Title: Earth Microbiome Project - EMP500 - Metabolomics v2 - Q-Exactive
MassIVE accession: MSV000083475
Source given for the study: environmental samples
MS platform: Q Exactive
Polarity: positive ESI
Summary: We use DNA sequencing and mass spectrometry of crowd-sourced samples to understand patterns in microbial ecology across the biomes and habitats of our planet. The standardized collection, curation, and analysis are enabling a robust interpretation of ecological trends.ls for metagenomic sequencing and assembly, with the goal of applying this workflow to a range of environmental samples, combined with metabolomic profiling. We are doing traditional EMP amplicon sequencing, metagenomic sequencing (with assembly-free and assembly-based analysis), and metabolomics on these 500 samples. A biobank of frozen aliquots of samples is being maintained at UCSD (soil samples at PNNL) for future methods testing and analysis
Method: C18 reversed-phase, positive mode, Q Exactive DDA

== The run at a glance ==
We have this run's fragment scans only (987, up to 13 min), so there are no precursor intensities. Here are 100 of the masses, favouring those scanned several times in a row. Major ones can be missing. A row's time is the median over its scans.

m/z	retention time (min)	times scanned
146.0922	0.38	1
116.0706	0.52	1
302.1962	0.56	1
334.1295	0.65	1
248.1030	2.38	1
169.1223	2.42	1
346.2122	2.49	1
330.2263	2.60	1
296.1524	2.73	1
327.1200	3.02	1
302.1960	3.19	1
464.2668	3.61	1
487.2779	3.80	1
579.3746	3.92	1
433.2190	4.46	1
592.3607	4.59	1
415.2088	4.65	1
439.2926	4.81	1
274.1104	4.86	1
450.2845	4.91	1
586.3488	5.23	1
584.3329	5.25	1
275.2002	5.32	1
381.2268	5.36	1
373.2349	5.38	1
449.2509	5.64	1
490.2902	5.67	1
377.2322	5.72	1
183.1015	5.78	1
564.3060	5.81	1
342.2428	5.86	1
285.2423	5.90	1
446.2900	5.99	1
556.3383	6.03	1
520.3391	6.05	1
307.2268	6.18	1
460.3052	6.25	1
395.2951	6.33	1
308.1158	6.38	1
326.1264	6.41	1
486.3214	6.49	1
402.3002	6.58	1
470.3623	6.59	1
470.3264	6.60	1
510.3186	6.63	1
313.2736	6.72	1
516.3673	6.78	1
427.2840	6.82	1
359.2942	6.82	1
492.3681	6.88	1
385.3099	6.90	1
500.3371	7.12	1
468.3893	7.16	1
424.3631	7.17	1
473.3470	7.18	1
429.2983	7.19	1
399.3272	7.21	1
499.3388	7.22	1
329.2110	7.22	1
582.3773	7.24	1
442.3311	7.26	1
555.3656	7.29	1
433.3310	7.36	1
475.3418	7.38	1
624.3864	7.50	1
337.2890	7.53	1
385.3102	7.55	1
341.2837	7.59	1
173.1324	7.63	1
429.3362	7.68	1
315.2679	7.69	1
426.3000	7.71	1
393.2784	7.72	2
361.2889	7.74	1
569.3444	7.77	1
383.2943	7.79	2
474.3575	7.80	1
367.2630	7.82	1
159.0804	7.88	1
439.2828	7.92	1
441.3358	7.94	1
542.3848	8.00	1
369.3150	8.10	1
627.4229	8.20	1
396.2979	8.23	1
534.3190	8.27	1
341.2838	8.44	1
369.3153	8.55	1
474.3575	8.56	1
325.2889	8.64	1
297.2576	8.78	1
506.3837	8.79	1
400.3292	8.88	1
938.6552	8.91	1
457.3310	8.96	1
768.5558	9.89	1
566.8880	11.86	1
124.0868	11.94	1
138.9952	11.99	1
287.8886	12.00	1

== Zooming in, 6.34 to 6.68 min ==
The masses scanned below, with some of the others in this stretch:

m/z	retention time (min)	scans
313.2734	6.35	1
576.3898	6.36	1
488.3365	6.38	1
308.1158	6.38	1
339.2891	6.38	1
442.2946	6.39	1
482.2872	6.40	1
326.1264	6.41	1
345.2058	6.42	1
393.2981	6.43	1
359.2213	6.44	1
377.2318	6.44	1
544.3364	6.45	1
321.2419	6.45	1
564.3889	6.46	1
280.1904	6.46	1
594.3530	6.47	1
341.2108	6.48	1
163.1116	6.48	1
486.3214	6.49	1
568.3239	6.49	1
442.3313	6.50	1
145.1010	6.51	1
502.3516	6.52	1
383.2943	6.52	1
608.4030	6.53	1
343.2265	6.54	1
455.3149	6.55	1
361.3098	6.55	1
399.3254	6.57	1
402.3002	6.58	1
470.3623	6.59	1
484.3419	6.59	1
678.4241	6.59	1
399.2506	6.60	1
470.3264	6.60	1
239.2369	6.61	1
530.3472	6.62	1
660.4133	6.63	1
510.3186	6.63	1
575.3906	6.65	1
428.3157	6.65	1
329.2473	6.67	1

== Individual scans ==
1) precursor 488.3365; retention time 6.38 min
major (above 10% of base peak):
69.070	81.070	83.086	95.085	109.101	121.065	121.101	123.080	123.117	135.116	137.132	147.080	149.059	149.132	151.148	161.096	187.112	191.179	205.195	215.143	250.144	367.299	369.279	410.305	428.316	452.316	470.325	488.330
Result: Ion formula C29H46NO5+; adduct and structure open. Estimated probability 1.00.
Peaks:
  m/z 69.070 C5H9+
  m/z 81.070 C6H9+
  m/z 83.086 C6H11+
  m/z 95.085 C7H11+
  m/z 109.101 C8H13+
  m/z 121.065 C8H9O+
  m/z 123.080 C8H11O+
  m/z 137.132 C10H17+
  m/z 147.080 C10H11O+
  m/z 149.059 C9H9O2+
  m/z 149.132 C11H17+
  m/z 151.148 C11H19+
  m/z 161.096 C11H13O+
  m/z 187.112 C13H15O+
  m/z 191.179 C14H23+
  m/z 205.195 C15H25+
  m/z 215.143 C15H19O+
  m/z 250.144 C14H20NO3+
  m/z 367.299 C26H39O+
  m/z 369.279 C25H37O2+
  m/z 410.305 C27H40NO2+ loss of C2H6O3
  m/z 428.316 C27H42NO3+ loss of C2H4O2
  m/z 452.316 C29H42NO3+ loss of 2 H2O

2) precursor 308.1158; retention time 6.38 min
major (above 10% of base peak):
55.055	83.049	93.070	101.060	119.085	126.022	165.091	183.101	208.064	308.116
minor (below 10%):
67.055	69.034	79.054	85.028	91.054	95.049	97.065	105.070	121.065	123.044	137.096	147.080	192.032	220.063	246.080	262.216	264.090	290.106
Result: Ion formula probably C12H22NO6S+. Estimated probability 0.56.
Peaks:
  m/z 55.055 C4H7+
  m/z 67.055 C5H7+
  m/z 69.034 C4H5O+
  m/z 79.054 C6H7+
  m/z 83.049 C5H7O+
  m/z 85.028 C4H5O2+
  m/z 91.054 C7H7+
  m/z 93.070 C7H9+
  m/z 97.065 C6H9O+
  m/z 101.060 C5H9O2+
  m/z 119.085 C9H11+
  m/z 121.065 C8H9O+
  m/z 123.044 C7H7O2+
  m/z 126.022 C2H8NO3S+
  m/z 137.096 C9H13O+
  m/z 147.080 C10H11O+
  m/z 165.091 C10H13O2+
  m/z 183.101 C10H15O3+
  m/z 192.032 C6H10NO4S+
  m/z 208.064 C7H14NO4S+
  m/z 220.063 C8H14NO4S+ loss of C4H8O2
  m/z 290.106 C12H20NO5S+ loss of H2O
  m/z 308.116 precursor

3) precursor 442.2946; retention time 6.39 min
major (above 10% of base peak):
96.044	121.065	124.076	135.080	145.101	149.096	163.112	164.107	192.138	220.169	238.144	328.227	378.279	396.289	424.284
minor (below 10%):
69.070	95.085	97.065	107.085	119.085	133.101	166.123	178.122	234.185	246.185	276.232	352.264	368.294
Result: Ion formula C27H40NO4+; adduct and structure open. Estimated probability 1.00.
Peaks:
  m/z 69.070 C5H9+
  m/z 95.085 C7H11+
  m/z 96.044 C5H6NO+
  m/z 97.065 C6H9O+
  m/z 107.085 C8H11+
  m/z 119.085 C9H11+
  m/z 121.065 C8H9O+
  m/z 124.076 C7H10NO+
  m/z 135.080 C9H11O+
  m/z 145.101 C11H13+
  m/z 149.096 C10H13O+
  m/z 163.112 C11H15O+
  m/z 164.107 C10H14NO+
  m/z 166.123 C10H16NO+
  m/z 178.122 C11H16NO+
  m/z 192.138 C12H18NO+
  m/z 220.169 C14H22NO+
  m/z 234.185 C15H24NO+
  m/z 238.144 C13H20NO3+
  m/z 246.185 C16H24NO+
  m/z 276.232 C18H30NO+
  m/z 328.227 C21H30NO2+
  m/z 352.264 C24H34NO+ loss of C3H6O3
  m/z 368.294 C25H38NO+ loss of C2H2O3
  m/z 378.279 C26H36NO+ loss of CH2O2 + H2O
  m/z 396.289 C26H38NO2+ loss of CH2O2
  m/z 424.284 C27H38NO3+ loss of H2O

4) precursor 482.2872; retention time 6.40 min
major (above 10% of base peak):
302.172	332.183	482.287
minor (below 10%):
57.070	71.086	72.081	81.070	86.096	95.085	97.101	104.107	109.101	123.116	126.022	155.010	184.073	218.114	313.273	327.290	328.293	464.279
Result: Ion formula probably C27H41NNaO5+. Another ion of the same compound would help confirm this. Estimated probability 0.71.
Peaks:
  m/z 72.081 C4H10N+
  m/z 104.107 C5H14NO+
  m/z 302.172 C16H25NNaO3+
  m/z 332.183 C17H27NNaO4+
  m/z 482.287 precursor

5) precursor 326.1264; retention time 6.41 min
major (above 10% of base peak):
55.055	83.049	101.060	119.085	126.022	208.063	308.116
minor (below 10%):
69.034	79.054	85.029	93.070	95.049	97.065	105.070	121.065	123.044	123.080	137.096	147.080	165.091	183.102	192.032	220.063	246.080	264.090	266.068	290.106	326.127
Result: C12H24NO7S+; most likely C12H23NO7S as [M+H]+. No structure assigned. Estimated probability 0.86. Class: Fatty Acyls.
Peaks:
  m/z 55.055 C4H7+
  m/z 69.034 C4H5O+
  m/z 83.049 C5H7O+
  m/z 93.070 C7H9+
  m/z 97.065 C6H9O+
  m/z 101.060 C5H9O2+
  m/z 119.085 C9H11+
  m/z 121.065 C8H9O+
  m/z 123.044 C7H7O2+
  m/z 126.022 C2H8NO3S+
  m/z 137.096 C9H13O+
  m/z 147.080 C10H11O+
  m/z 165.091 C10H13O2+
  m/z 183.102 C10H15O3+
  m/z 192.032 C6H10NO4S+
  m/z 208.063 C7H14NO4S+
  m/z 290.106 C12H20NO5S+ loss of 2 H2O
  m/z 308.116 C12H22NO6S+ loss of H2O
  m/z 326.127 precursor

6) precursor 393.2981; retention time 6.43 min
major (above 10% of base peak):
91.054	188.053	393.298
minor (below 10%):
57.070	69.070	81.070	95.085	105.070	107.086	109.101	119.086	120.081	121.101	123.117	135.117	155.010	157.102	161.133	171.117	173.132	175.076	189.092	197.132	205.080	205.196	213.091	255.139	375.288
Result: Losses from the precursor: H2O to 375.288. Fragments with one fitting formula: 173.132 C13H17+, 171.117 C13H15+, 157.102 C12H13+, 120.081 C8H10N+, 119.086 C9H11+, 109.101 C8H13+, 107.086 C8H11+, 105.070 C8H9+, 95.085 C7H11+, 91.054 C7H7+, 81.070 C6H9+, 69.070 C5H9+, 57.070 C4H9+. Commonly read as 91.054 (benzyl or tropylium), though other structures fit.

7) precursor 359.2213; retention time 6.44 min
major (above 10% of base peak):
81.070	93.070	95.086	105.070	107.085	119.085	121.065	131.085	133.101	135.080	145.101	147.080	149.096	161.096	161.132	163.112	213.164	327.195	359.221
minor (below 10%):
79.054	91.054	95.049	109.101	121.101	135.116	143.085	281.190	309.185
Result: Ion formula C22H31O4+; adduct and structure open. Estimated probability 1.00.
Peaks:
  m/z 79.054 C6H7+
  m/z 81.070 C6H9+
  m/z 91.054 C7H7+
  m/z 93.070 C7H9+
  m/z 95.049 C6H7O+
  m/z 95.086 C7H11+
  m/z 105.070 C8H9+
  m/z 107.085 C8H11+
  m/z 109.101 C8H13+
  m/z 119.085 C9H11+
  m/z 121.065 C8H9O+
  m/z 131.085 C10H11+
  m/z 135.080 C9H11O+
  m/z 143.085 C11H11+
  m/z 145.101 C11H13+
  m/z 147.080 C10H11O+
  m/z 149.096 C10H13O+
  m/z 161.096 C11H13O+
  m/z 161.132 C12H17+
  m/z 163.112 C11H15O+
  m/z 213.164 C16H21+
  m/z 281.190 C20H25O+ loss of C2H6O3
  m/z 309.185 C21H25O2+
  m/z 327.195 C21H27O3+ loss of CH4O
  m/z 359.221 precursor

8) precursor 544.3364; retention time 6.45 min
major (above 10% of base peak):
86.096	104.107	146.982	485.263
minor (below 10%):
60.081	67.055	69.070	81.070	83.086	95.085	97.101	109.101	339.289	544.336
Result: C26H52NO7P, seen as [M+Na]+: LPC 18:1.
Peaks:
  m/z 81.070 C6H9+
  m/z 83.086 C6H11+
  m/z 86.096 C5H12N+
  m/z 95.085 C7H11+
  m/z 97.101 C7H13+
  m/z 104.107 C5H14NO+
  m/z 109.101 C8H13+
  m/z 146.982 C2H5NaO4P+
  m/z 339.289 C21H39O3+
  m/z 485.263 C23H43NaO7P+ loss of C3H9N
  m/z 544.336 precursor

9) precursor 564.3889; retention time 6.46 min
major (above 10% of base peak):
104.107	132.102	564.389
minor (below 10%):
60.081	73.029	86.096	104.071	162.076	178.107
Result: Ion formula probably C32H54NO7+. Another ion of the same compound would help confirm this. Estimated probability 0.67.
Peaks:
  m/z 60.081 C3H10N+
  m/z 73.029 C3H5O2+
  m/z 86.096 C5H12N+
  m/z 104.107 C5H14NO+
  m/z 132.102 C6H14NO2+
  m/z 178.107 C7H16NO4+
  m/z 564.389 precursor

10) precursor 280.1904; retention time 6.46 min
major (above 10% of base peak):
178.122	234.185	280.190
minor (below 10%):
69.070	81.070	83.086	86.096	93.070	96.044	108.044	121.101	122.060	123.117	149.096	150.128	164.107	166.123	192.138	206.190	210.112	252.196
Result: Ion formula C16H26NO3+; adduct and structure open. Estimated probability 1.00. Class: Carboxylic acids and derivatives.
Peaks:
  m/z 164.107 C10H14NO+
  m/z 178.122 C11H16NO+
  m/z 192.138 C12H18NO+ loss of C4H8O2
  m/z 234.185 C15H24NO+ loss of CH2O2
  m/z 280.190 precursor

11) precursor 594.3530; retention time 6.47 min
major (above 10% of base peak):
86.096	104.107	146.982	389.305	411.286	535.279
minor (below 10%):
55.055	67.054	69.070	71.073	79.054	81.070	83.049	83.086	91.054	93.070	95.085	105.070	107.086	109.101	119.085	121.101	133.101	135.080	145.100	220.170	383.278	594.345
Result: Lipid LPC 22:4 (C30H54NO7P, [M+Na]+); chains and positions are not fixed. Estimated probability 0.93.
Peaks:
  m/z 67.054 C5H7+
  m/z 69.070 C5H9+
  m/z 79.054 C6H7+
  m/z 81.070 C6H9+
  m/z 86.096 C5H12N+
  m/z 91.054 C7H7+
  m/z 93.070 C7H9+
  m/z 95.085 C7H11+
  m/z 104.107 C5H14NO+
  m/z 105.070 C8H9+
  m/z 119.085 C9H11+
  m/z 146.982 C2H5NaO4P+
  m/z 389.305 C25H41O3+
  m/z 535.279 C27H45NaO7P+ loss of C3H9N

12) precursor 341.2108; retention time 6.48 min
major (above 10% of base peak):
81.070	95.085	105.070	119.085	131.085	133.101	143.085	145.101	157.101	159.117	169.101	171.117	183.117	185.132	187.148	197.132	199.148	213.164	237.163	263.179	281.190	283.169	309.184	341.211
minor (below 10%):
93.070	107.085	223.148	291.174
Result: Ion formula C22H29O3+; adduct and structure open. Estimated probability 1.00.
Peaks:
  m/z 81.070 C6H9+
  m/z 93.070 C7H9+
  m/z 95.085 C7H11+
  m/z 105.070 C8H9+
  m/z 107.085 C8H11+
  m/z 119.085 C9H11+
  m/z 131.085 C10H11+
  m/z 143.085 C11H11+
  m/z 145.101 C11H13+
  m/z 157.101 C12H13+
  m/z 159.117 C12H15+
  m/z 169.101 C13H13+
  m/z 171.117 C13H15+
  m/z 183.117 C14H15+
  m/z 185.132 C14H17+
  m/z 187.148 C14H19+
  m/z 197.132 C15H17+
  m/z 199.148 C15H19+
  m/z 213.164 C16H21+
  m/z 223.148 C17H19+
  m/z 237.163 C18H21+
  m/z 263.179 C20H23+ loss of C2H6O3
  m/z 281.190 C20H25O+ loss of C2H4O2
  m/z 283.169 C19H23O2+ loss of C3H6O
  m/z 291.174 C21H23O+
  m/z 309.184 C21H25O2+ loss of CH4O
  m/z 341.211 precursor

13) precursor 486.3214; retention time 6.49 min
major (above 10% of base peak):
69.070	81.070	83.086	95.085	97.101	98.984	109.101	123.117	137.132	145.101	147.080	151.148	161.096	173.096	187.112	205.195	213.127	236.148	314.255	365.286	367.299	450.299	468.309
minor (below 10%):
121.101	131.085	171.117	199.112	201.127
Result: Ion formula C29H44NO5+; adduct and structure open. Estimated probability 0.95.
Peaks:
  m/z 69.070 C5H9+
  m/z 81.070 C6H9+
  m/z 83.086 C6H11+
  m/z 95.085 C7H11+
  m/z 97.101 C7H13+
  m/z 109.101 C8H13+
  m/z 131.085 C10H11+
  m/z 137.132 C10H17+
  m/z 145.101 C11H13+
  m/z 147.080 C10H11O+
  m/z 151.148 C11H19+
  m/z 161.096 C11H13O+
  m/z 171.117 C13H15+
  m/z 173.096 C12H13O+
  m/z 187.112 C13H15O+
  m/z 199.112 C14H15O+
  m/z 201.127 C14H17O+
  m/z 205.195 C15H25+
  m/z 213.127 C15H17O+
  m/z 367.299 C26H39O+
  m/z 450.299 C29H40NO3+ loss of 2 H2O

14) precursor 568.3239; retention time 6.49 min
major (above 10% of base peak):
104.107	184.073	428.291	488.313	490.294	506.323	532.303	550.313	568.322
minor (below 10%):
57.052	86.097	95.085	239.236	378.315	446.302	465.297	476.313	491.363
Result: Ion formula probably C31H47NNaO7+. Estimated probability 0.51.
Peaks:
  m/z 86.097 C5H12N+
  m/z 104.107 C5H14NO+
  m/z 378.315 C27H40N+
  m/z 446.302 C28H41NNaO2+
  m/z 476.313 C29H43NNaO3+ loss of C2H4O4
  m/z 488.313 C30H43NNaO3+ loss of CH4O4
  m/z 490.294 C31H40NO4+
  m/z 506.323 C30H45NNaO4+ loss of CH2O3
  m/z 550.313 C31H45NNaO6+ loss of H2O
  m/z 568.322 precursor

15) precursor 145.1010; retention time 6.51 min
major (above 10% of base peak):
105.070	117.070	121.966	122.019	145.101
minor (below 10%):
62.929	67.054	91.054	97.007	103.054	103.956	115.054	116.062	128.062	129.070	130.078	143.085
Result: Ion formula C11H13+; adduct and structure open. A better scan would help confirm this.

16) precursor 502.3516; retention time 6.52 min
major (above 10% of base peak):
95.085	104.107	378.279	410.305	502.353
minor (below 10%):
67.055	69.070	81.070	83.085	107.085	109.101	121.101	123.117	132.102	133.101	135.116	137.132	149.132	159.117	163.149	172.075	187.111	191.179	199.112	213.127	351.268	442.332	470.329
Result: Losses from the precursor: C2H4O2 to 442.332. Fragments with one fitting formula: 163.149 C12H19+, 159.117 C12H15+, 149.132 C11H17+, 137.132 C10H17+, 132.102 C6H14NO2+, 109.101 C8H13+, 107.085 C8H11+, 104.107 C5H14NO+, 95.085 C7H11+, 83.085 C6H11+, 81.070 C6H9+, 69.070 C5H9+, 67.055 C5H7+. Commonly read as 104.107 (choline), though other structures fit. Candidate ion formulas, none certain: C30H48NO5+ 0.49.

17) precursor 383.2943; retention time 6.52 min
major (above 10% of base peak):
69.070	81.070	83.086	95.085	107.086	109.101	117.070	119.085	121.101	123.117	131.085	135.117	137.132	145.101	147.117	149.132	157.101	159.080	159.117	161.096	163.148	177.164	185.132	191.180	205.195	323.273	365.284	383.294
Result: Ion formula C26H39O2+; adduct and structure open. Estimated probability 1.00.
Peaks:
  m/z 69.070 C5H9+
  m/z 81.070 C6H9+
  m/z 83.086 C6H11+
  m/z 95.085 C7H11+
  m/z 107.086 C8H11+
  m/z 109.101 C8H13+
  m/z 117.070 C9H9+
  m/z 119.085 C9H11+
  m/z 131.085 C10H11+
  m/z 137.132 C10H17+
  m/z 145.101 C11H13+
  m/z 147.117 C11H15+
  m/z 149.132 C11H17+
  m/z 157.101 C12H13+
  m/z 159.080 C11H11O+
  m/z 159.117 C12H15+
  m/z 161.096 C11H13O+
  m/z 163.148 C12H19+
  m/z 177.164 C13H21+
  m/z 185.132 C14H17+
  m/z 191.180 C14H23+
  m/z 205.195 C15H25+
  m/z 323.273 C24H35+ loss of C2H4O2
  m/z 365.284 C26H37O+ loss of H2O
  m/z 383.294 precursor

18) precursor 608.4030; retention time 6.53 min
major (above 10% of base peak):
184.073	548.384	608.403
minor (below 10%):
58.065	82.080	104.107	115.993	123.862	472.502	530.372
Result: Fragments with one fitting formula: 104.107 C5H14NO+, 58.065 C3H8N+. Commonly read as 104.107 (choline), though other structures fit.

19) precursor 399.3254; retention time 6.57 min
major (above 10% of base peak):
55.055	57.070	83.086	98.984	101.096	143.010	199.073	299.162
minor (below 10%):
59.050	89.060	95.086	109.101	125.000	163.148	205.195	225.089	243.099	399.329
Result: Ion formula C27H43O2+; adduct and structure open. A better scan would help confirm this. Estimated probability 0.96.
Possible structures (probability):
  Calcitriol, C=C1C(=CC=C2CCCC3(C)C2CCC3C(C)CCCC(C)(C)O)CC(O)CC1O as [M+H-H2O]+: 0.10
  CC(C)C(C)C=CC(C)C1CCC2C(=CC=C3CC(O)CCC3=O)CCCC21C as [M+H]+: 0.06
  CC1=C(C=CC2=CCCC3(C)C2CCC3C(C)CCCC(C)C)CC(O)CC1=O as [M+H]+: 0.05
  C=C1CCC(O)C(O)C1=CC=C1CCCC2(C)C1CCC2C(C)CCCC(C)(C)O as [M+H-H2O]+: 0.05
  not listed: 0.74
Peaks:
  m/z 55.055 C4H7+
  m/z 57.070 C4H9+
  m/z 59.050 C3H7O+
  m/z 83.086 C6H11+
  m/z 101.096 C6H13O+
  m/z 399.329 precursor

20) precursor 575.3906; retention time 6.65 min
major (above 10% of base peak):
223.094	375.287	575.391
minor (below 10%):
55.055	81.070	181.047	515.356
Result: Candidate ion formulas, none certain: C32H56NaO7+ 0.10.

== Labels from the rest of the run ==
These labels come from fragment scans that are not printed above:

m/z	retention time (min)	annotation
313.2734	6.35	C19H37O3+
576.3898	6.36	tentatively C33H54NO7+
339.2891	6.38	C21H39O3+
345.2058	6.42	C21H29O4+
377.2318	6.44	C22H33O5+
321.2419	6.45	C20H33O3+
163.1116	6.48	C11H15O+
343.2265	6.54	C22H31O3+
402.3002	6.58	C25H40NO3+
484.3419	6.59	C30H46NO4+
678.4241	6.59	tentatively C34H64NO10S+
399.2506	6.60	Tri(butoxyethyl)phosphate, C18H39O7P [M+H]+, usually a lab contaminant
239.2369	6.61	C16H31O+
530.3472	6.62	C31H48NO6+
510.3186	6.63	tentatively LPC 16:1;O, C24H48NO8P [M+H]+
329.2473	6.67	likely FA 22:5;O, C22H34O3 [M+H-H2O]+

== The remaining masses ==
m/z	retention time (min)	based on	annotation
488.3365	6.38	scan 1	C29H46NO5+
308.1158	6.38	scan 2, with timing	probably [M+H-H2O]+ of the molecule that gives 326.1264 (C12H23NO7S)
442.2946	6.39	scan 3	C27H40NO4+
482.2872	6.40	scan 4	tentatively C27H41NNaO5+
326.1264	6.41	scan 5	probably C12H23NO7S [M+H]+
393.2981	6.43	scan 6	unlabelled
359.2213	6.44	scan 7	C22H31O4+
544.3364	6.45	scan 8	putatively LPC 18:1, C26H52NO7P [M+Na]+
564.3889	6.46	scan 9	tentatively C32H54NO7+
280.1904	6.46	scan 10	C16H26NO3+
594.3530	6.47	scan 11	LPC 22:4, C30H54NO7P [M+Na]+
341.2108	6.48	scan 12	C22H29O3+
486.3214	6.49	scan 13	C29H44NO5+
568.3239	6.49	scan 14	tentatively C31H47NNaO7+
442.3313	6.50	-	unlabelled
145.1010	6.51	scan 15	probably C11H13+
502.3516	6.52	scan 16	unlabelled
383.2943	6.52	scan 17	C26H39O2+
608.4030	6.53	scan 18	unlabelled
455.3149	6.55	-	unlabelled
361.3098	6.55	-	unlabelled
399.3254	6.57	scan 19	probably C27H43O2+
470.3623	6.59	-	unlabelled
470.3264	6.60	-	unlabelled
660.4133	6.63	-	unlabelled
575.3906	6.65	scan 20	unlabelled
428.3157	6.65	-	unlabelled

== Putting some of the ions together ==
- At 6.41 min, 2 masses probably come from one molecule, C12H23NO7S: 326.1264 [M+H]+ and 308.1158 [M+H-H2O]+.